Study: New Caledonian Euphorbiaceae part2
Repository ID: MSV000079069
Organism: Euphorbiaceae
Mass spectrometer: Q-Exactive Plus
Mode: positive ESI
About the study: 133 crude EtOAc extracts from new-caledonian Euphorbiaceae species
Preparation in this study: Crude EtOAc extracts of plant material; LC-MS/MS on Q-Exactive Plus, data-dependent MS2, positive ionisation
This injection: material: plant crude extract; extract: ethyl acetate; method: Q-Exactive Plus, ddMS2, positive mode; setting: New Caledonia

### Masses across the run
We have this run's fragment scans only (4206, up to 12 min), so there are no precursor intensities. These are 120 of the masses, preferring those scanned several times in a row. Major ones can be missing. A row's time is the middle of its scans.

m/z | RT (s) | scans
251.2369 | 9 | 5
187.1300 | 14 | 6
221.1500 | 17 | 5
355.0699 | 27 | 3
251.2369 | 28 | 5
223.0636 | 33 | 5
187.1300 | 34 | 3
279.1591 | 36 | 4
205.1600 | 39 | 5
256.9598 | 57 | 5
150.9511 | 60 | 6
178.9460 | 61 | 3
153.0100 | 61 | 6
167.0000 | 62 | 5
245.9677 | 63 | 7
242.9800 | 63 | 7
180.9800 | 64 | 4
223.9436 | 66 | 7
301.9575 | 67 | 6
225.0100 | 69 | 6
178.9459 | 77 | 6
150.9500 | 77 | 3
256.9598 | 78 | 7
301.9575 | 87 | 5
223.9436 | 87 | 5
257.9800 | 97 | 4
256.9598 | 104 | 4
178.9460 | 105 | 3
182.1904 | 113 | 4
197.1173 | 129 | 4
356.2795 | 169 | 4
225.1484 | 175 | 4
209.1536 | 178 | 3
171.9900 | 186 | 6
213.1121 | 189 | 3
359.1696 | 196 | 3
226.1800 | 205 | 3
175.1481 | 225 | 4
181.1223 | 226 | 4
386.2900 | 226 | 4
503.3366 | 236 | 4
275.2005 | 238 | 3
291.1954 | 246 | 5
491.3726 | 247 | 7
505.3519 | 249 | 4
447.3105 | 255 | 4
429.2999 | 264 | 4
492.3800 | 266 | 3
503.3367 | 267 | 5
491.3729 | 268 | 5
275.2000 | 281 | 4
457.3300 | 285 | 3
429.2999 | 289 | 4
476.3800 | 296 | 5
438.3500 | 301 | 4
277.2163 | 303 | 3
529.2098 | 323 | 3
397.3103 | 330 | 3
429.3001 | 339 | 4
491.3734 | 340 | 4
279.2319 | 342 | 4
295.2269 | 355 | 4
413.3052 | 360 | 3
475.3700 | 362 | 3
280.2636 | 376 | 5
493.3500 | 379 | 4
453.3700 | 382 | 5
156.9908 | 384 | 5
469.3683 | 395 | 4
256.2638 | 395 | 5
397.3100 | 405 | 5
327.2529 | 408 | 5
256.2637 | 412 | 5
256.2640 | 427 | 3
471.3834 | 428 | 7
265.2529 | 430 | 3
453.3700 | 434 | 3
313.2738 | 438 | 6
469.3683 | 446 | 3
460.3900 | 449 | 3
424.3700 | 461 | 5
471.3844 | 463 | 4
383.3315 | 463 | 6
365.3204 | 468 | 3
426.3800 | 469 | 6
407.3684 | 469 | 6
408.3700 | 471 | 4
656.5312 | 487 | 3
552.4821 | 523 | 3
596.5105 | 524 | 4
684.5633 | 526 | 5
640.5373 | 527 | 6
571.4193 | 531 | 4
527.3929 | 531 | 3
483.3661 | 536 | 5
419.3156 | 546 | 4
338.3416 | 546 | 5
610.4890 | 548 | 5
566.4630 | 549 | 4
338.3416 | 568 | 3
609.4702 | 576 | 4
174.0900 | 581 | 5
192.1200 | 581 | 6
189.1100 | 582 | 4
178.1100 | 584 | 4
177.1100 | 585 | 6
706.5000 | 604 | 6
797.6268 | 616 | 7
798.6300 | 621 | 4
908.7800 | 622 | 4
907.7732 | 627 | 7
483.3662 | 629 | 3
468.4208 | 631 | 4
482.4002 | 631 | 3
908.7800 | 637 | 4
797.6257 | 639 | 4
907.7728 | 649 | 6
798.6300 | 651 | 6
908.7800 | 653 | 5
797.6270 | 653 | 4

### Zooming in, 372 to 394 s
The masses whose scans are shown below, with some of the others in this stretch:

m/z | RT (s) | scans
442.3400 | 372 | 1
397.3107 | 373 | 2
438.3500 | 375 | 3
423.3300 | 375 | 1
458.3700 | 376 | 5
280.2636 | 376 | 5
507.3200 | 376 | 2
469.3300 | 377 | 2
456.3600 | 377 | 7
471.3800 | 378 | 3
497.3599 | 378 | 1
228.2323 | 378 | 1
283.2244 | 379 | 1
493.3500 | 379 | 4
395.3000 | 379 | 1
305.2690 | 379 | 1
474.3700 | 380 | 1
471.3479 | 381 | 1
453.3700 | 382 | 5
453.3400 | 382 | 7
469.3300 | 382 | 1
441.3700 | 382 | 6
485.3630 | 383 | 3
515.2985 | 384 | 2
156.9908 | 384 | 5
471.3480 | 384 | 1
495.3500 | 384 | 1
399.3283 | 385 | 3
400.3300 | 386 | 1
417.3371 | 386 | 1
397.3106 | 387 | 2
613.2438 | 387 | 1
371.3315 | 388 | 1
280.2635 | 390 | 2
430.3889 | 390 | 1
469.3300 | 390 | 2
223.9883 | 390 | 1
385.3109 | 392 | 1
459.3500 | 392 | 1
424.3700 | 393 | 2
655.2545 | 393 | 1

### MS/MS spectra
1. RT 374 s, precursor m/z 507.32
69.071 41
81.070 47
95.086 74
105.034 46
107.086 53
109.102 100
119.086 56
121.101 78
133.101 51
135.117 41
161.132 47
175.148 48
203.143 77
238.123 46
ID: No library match. No confident formula. By mass alone: 161.132 C12H17+, 119.086 C9H11+, 109.102 C8H13+, 107.086 C8H11+, 95.086 C7H11+, 81.070 C6H9+, 69.071 C5H9+.

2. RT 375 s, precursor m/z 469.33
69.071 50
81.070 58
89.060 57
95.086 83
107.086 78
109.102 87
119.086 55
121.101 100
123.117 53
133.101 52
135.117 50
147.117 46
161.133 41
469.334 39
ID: C30H44O4, [M+H]+: CC1(C(=O)O)CCC2(C)CCC3(C)C(=C2C1)CC(=O)C1C2(C)CCC(=O)C(C)(C)C2CCC13C or an isomer (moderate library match).
Assigned peaks: 469.334 C30H45O4+ precursor | 161.133 C12H17+ | 119.086 C9H11+ | 109.102 C8H13+ | 107.086 C8H11+ | 95.086 C7H11+ | 81.070 C6H9+ | 69.071 C5H9+

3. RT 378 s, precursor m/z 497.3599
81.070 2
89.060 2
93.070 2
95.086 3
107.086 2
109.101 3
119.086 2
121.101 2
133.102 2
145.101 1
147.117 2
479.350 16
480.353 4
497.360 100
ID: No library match. No confident formula. By mass alone: 145.101 C11H13+, 119.086 C9H11+, 109.101 C8H13+, 107.086 C8H11+, 95.086 C7H11+, 93.070 C7H9+, 89.060 C4H9O2+, 81.070 C6H9+.

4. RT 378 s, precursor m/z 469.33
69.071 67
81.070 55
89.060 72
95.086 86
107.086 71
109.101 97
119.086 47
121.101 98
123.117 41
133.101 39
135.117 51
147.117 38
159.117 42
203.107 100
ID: Formula C30H44O4 ([M+H]+), rings plus double bonds: 9. No structure assigned.
Assigned peaks: 203.107 C13H15O2+ | 159.117 C12H15+ | 119.086 C9H11+ | 109.101 C8H13+ | 107.086 C8H11+ | 95.086 C7H11+ | 81.070 C6H9+ | 69.071 C5H9+

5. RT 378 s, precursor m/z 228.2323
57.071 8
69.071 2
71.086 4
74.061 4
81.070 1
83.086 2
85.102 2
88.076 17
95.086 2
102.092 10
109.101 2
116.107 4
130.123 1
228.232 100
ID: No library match. No confident formula. By mass alone: 116.107 C6H14NO+, 102.092 C5H12NO+, 88.076 C4H10NO+, 85.102 C6H13+, 83.086 C6H11+, 74.061 C3H8NO+, 71.086 C5H11+, 69.071 C5H9+, 57.071 C4H9+.

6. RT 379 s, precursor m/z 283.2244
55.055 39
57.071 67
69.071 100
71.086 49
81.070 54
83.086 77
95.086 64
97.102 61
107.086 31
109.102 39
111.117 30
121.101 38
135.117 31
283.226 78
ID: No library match. No confident formula. By mass alone: 83.086 C6H11+, 81.070 C6H9+, 71.086 C5H11+, 69.071 C5H9+, 57.071 C4H9+, 55.055 C4H7+.

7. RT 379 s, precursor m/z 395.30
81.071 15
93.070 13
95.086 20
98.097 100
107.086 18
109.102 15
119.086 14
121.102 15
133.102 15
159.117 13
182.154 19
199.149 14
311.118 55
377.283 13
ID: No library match. No confident formula. By mass alone: 159.117 C12H15+, 119.086 C9H11+, 109.102 C8H13+, 107.086 C8H11+, 98.097 C6H12N+, 95.086 C7H11+, 93.070 C7H9+, 81.071 C6H9+.

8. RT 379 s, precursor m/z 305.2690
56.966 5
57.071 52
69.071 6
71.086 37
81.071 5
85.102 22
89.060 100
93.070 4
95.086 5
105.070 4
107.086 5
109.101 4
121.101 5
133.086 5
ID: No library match. No confident formula. By mass alone: 95.086 C7H11+, 89.060 C4H9O2+, 85.102 C6H13+, 81.071 C6H9+, 71.086 C5H11+, 69.071 C5H9+, 57.071 C4H9+.

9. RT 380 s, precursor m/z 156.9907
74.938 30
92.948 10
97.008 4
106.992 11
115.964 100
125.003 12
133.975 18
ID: Reads as inorganic or metal-containing ion. This scan alone may not settle the call. Estimated probability 0.78.

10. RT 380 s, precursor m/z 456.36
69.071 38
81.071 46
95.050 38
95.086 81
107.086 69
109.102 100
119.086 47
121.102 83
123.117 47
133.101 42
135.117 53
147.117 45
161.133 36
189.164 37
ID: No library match. No confident formula. By mass alone: 161.133 C12H17+, 119.086 C9H11+, 109.102 C8H13+, 107.086 C8H11+, 95.086 C7H11+, 95.050 C6H7O+, 81.071 C6H9+, 69.071 C5H9+.

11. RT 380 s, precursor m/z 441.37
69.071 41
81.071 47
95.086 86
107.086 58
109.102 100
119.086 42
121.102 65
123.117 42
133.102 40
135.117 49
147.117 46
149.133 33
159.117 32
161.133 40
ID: [M+H-2H2O]+ of Protopanaxatriol (C30H52O4); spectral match. C(CCC(C)(O)C1CCC2(C)C1C(O)CC1C3(C)CCC(O)C(C)(C)C3C(O)CC12C)=C(C)C. Belongs to Lipids and lipid-like molecules / Prenol lipids.
Assigned peaks: 161.133 C12H17+ | 159.117 C12H15+ | 149.133 C11H17+ | 119.086 C9H11+ | 109.102 C8H13+ | 107.086 C8H11+ | 95.086 C7H11+ | 81.071 C6H9+ | 69.071 C5H9+

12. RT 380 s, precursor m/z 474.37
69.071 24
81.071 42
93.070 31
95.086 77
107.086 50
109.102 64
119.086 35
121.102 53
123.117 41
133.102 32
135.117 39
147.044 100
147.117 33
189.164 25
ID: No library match. No confident formula. By mass alone: 119.086 C9H11+, 109.102 C8H13+, 107.086 C8H11+, 95.086 C7H11+, 93.070 C7H9+, 81.071 C6H9+, 69.071 C5H9+.

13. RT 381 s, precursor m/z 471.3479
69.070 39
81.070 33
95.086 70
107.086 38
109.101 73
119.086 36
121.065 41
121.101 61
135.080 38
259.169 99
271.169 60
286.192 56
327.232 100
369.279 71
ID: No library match. No confident formula. By mass alone: 119.086 C9H11+, 109.101 C8H13+, 107.086 C8H11+, 95.086 C7H11+, 81.070 C6H9+, 69.070 C5H9+.

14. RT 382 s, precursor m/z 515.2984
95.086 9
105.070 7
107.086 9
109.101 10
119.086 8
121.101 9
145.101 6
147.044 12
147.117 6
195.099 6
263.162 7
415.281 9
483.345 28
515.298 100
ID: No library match. No confident formula. By mass alone: 145.101 C11H13+, 119.086 C9H11+, 109.101 C8H13+, 107.086 C8H11+, 105.070 C8H9+, 95.086 C7H11+.

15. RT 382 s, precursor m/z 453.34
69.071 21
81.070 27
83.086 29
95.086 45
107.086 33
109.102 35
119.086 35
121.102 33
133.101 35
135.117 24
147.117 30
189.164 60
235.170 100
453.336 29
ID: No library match. No confident formula. By mass alone: 119.086 C9H11+, 109.102 C8H13+, 107.086 C8H11+, 95.086 C7H11+, 83.086 C6H11+, 81.070 C6H9+, 69.071 C5H9+.

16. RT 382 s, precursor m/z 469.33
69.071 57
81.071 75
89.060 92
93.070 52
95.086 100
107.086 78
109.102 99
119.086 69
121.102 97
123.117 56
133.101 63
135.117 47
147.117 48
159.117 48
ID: [M+H]+ of C30H44O4; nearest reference CC1(C(=O)O)CCC2(C)CCC3(C)C(=C2C1)CC(=O)C1C2(C)CCC(=O)C(C)(C)C2CCC13C, or a close isomer.
Assigned peaks: 159.117 C12H15+ | 119.086 C9H11+ | 109.102 C8H13+ | 107.086 C8H11+ | 95.086 C7H11+ | 93.070 C7H9+ | 81.071 C6H9+ | 69.071 C5H9+

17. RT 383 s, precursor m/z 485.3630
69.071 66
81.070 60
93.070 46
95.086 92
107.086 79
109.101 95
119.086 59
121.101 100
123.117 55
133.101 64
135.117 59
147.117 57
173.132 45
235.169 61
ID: C31H48O4, [M+H]+: COC(=O)C1(C)CCC2(C)CCC3(C)C(=C2C1)CC(=O)C1C2(C)CCC(O)C(C)(C)C2CCC13C or an isomer (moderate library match). The spectrum does not separate it from Methyl glycyrrhetinate (COC(=O)C1(C)CCC2(C)CCC3(C)C(=CC(=O)C4C5(C)CCC(O)C(C)(C)C5CCC43C)C2C1).
Assigned peaks: 235.169 C15H23O2+ | 173.132 C13H17+ | 119.086 C9H11+ | 109.101 C8H13+ | 107.086 C8H11+ | 95.086 C7H11+ | 93.070 C7H9+ | 81.070 C6H9+ | 69.071 C5H9+

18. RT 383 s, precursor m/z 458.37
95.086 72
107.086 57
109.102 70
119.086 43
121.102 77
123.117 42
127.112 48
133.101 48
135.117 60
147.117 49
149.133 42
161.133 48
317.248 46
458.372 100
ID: Best ion formula, uncertain: C30H49O3+. The selected precursor is its M+1 isotope peak. Estimated probability 0.86.

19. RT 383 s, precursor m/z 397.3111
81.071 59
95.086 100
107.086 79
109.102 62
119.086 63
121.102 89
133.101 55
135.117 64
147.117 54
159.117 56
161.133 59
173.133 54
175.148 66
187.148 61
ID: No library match. No confident formula. By mass alone: 173.133 C13H17+, 161.133 C12H17+, 159.117 C12H15+, 119.086 C9H11+, 109.102 C8H13+, 107.086 C8H11+, 95.086 C7H11+, 81.071 C6H9+.

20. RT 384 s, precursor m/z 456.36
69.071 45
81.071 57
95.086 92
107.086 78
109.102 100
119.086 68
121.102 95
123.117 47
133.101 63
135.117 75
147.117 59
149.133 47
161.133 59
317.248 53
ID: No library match. No confident formula. By mass alone: 161.133 C12H17+, 149.133 C11H17+, 119.086 C9H11+, 109.102 C8H13+, 107.086 C8H11+, 95.086 C7H11+, 81.071 C6H9+, 69.071 C5H9+.

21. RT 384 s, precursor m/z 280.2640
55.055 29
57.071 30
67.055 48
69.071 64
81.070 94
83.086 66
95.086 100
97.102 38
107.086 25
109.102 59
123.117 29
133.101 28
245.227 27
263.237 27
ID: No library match. No confident formula. By mass alone: 109.102 C8H13+, 107.086 C8H11+, 97.102 C7H13+, 95.086 C7H11+, 83.086 C6H11+, 81.070 C6H9+, 69.071 C5H9+, 67.055 C5H7+, 57.071 C4H9+, 55.055 C4H7+.

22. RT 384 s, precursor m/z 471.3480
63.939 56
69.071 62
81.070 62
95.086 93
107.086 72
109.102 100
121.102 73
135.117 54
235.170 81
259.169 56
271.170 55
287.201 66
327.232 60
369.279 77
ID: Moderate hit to enoxolone, CC1(C(=O)O)CCC2(C)CCC3(C)C(=CC(=O)C4C5(C)CCC(O)C(C)(C)C5CCC43C)C2C1; C30H46O4 as [M+H]+. The formula is firmer than the structure. The isomer CC1(C(=O)O)CCC2(C)CCC3(C)C(=C2C1)CC(=O)C1C2(C)CCC(O)C(C)(C)C2CCC13C fits about as well. Class: Lipids and lipid-like molecules / Prenol lipids.
Assigned peaks: 109.102 C8H13+ | 107.086 C8H11+ | 95.086 C7H11+ | 81.070 C6H9+ | 69.071 C5H9+

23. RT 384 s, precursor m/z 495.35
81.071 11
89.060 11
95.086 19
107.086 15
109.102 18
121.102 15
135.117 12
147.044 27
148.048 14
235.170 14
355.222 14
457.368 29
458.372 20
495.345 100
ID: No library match. No confident formula. By mass alone: 109.102 C8H13+, 107.086 C8H11+, 95.086 C7H11+, 89.060 C4H9O2+, 81.071 C6H9+.

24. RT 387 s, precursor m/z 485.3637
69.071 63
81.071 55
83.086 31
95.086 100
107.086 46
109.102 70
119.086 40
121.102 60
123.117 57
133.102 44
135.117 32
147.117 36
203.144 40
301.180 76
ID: Level 3: C31H48O4 | [M+H]+ | COC(=O)C1(C)CCC2(C)CCC3(C)C(=C2C1)CC(=O)C1C2(C)CCC(O)C(C)(C)C2CCC13C or isomer Alternative with the same formula: Methyl glycyrrhetinate (COC(=O)C1(C)CCC2(C)CCC3(C)C(=CC(=O)C4C5(C)CCC(O)C(C)(C)C5CCC43C)C2C1).
Assigned peaks: 119.086 C9H11+ | 109.102 C8H13+ | 107.086 C8H11+ | 95.086 C7H11+ | 83.086 C6H11+ | 81.071 C6H9+ | 69.071 C5H9+

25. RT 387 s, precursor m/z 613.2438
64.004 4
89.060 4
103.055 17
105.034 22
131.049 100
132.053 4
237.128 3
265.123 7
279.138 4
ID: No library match. No confident formula. By mass alone: 103.055 C8H7+.

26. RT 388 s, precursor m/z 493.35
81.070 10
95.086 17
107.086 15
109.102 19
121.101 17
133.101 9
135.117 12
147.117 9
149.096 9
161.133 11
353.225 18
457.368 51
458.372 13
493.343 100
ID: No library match. No confident formula. By mass alone: 161.133 C12H17+, 149.096 C10H13O+, 109.102 C8H13+, 107.086 C8H11+, 95.086 C7H11+, 81.070 C6H9+.

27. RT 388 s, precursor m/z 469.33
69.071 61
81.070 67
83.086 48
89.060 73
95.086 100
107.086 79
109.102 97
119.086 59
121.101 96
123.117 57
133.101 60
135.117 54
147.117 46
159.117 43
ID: [M+H]+ of C30H44O4; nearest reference CC1(C(=O)O)CCC2(C)CCC3(C)C(=C2C1)CC(=O)C1C2(C)CCC(=O)C(C)(C)C2CCC13C, or a close isomer.
Assigned peaks: 159.117 C12H15+ | 119.086 C9H11+ | 109.102 C8H13+ | 107.086 C8H11+ | 95.086 C7H11+ | 81.070 C6H9+ | 69.071 C5H9+

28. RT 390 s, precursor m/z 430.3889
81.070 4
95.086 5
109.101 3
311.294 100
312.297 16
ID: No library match. No confident formula.

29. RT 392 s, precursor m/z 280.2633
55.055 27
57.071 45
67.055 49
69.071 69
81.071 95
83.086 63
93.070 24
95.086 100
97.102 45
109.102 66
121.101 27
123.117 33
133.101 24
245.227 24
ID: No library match. No confident formula. By mass alone: 109.102 C8H13+, 97.102 C7H13+, 95.086 C7H11+, 93.070 C7H9+, 83.086 C6H11+, 81.071 C6H9+, 69.071 C5H9+, 67.055 C5H7+, 57.071 C4H9+, 55.055 C4H7+.

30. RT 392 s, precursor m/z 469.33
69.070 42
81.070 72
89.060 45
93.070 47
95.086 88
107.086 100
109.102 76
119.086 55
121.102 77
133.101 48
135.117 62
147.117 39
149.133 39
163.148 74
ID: [M+H]+ of C30H44O4; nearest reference C12(C)CCC3(C)CCC(C)(C(=O)O)CC3=C1CC(=O)C1C3(C)CCC(=O)C(C)(C)C3CCC12C, or a close isomer.
Assigned peaks: 163.148 C12H19+ | 149.133 C11H17+ | 119.086 C9H11+ | 109.102 C8H13+ | 107.086 C8H11+ | 95.086 C7H11+ | 93.070 C7H9+ | 81.070 C6H9+ | 69.070 C5H9+

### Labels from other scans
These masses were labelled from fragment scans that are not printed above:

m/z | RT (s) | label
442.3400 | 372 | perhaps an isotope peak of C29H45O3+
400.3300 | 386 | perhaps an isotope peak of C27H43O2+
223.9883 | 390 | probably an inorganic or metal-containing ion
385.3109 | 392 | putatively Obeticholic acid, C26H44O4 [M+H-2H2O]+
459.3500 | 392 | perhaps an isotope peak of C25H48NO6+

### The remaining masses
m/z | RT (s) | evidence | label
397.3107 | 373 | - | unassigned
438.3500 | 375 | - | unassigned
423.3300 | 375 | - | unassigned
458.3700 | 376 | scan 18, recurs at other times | perhaps an isotope peak of C30H49O3+ (perhaps background, or a peak's tail)
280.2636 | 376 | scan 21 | unassigned
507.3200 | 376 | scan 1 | unassigned
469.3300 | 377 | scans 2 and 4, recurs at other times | tentatively CC1(C(=O)O)CCC2(C)CCC3(C)C(=C2C1)CC(=O)C1C2(C)CCC(=O)C(C)(C)C2CCC13C or an isomer, C30H44O4 [M+H]+ (perhaps background, or a peak's tail)
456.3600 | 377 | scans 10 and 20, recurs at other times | unassigned (perhaps background, or a peak's tail)
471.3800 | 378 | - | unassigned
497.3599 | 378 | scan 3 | unassigned
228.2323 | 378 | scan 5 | unassigned
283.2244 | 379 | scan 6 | unassigned
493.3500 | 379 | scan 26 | unassigned
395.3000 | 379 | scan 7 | unassigned
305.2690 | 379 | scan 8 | unassigned
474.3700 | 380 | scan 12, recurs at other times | unassigned (perhaps background, or a peak's tail)
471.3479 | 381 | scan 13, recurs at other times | unassigned (perhaps background, or a peak's tail)
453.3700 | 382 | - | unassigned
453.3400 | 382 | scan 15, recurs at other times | unassigned (perhaps background, or a peak's tail)
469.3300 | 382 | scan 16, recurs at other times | tentatively CC1(C(=O)O)CCC2(C)CCC3(C)C(=C2C1)CC(=O)C1C2(C)CCC(=O)C(C)(C)C2CCC13C or an isomer, C30H44O4 [M+H]+ (perhaps background, or a peak's tail)
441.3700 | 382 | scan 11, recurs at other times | putatively Protopanaxatriol, C30H52O4 [M+H-2H2O]+ (perhaps background, or a peak's tail)
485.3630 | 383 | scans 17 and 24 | tentatively COC(=O)C1(C)CCC2(C)CCC3(C)C(=C2C1)CC(=O)C1C2(C)CCC(O)C(C)(C)C2CCC13C or an isomer, C31H48O4 [M+H]+
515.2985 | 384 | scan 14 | unassigned
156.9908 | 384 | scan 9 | probably an inorganic or metal-containing ion
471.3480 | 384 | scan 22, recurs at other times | tentatively enoxolone or an isomer, C30H46O4 [M+H]+ (perhaps background, or a peak's tail)
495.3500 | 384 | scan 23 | unassigned
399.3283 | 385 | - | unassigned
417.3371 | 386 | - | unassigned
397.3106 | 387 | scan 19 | unassigned
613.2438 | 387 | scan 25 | unassigned
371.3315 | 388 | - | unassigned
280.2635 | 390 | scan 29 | unassigned
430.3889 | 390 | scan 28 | unassigned
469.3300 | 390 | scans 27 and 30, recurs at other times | tentatively CC1(C(=O)O)CCC2(C)CCC3(C)C(=C2C1)CC(=O)C1C2(C)CCC(=O)C(C)(C)C2CCC13C or an isomer, C30H44O4 [M+H]+ (perhaps background, or a peak's tail)
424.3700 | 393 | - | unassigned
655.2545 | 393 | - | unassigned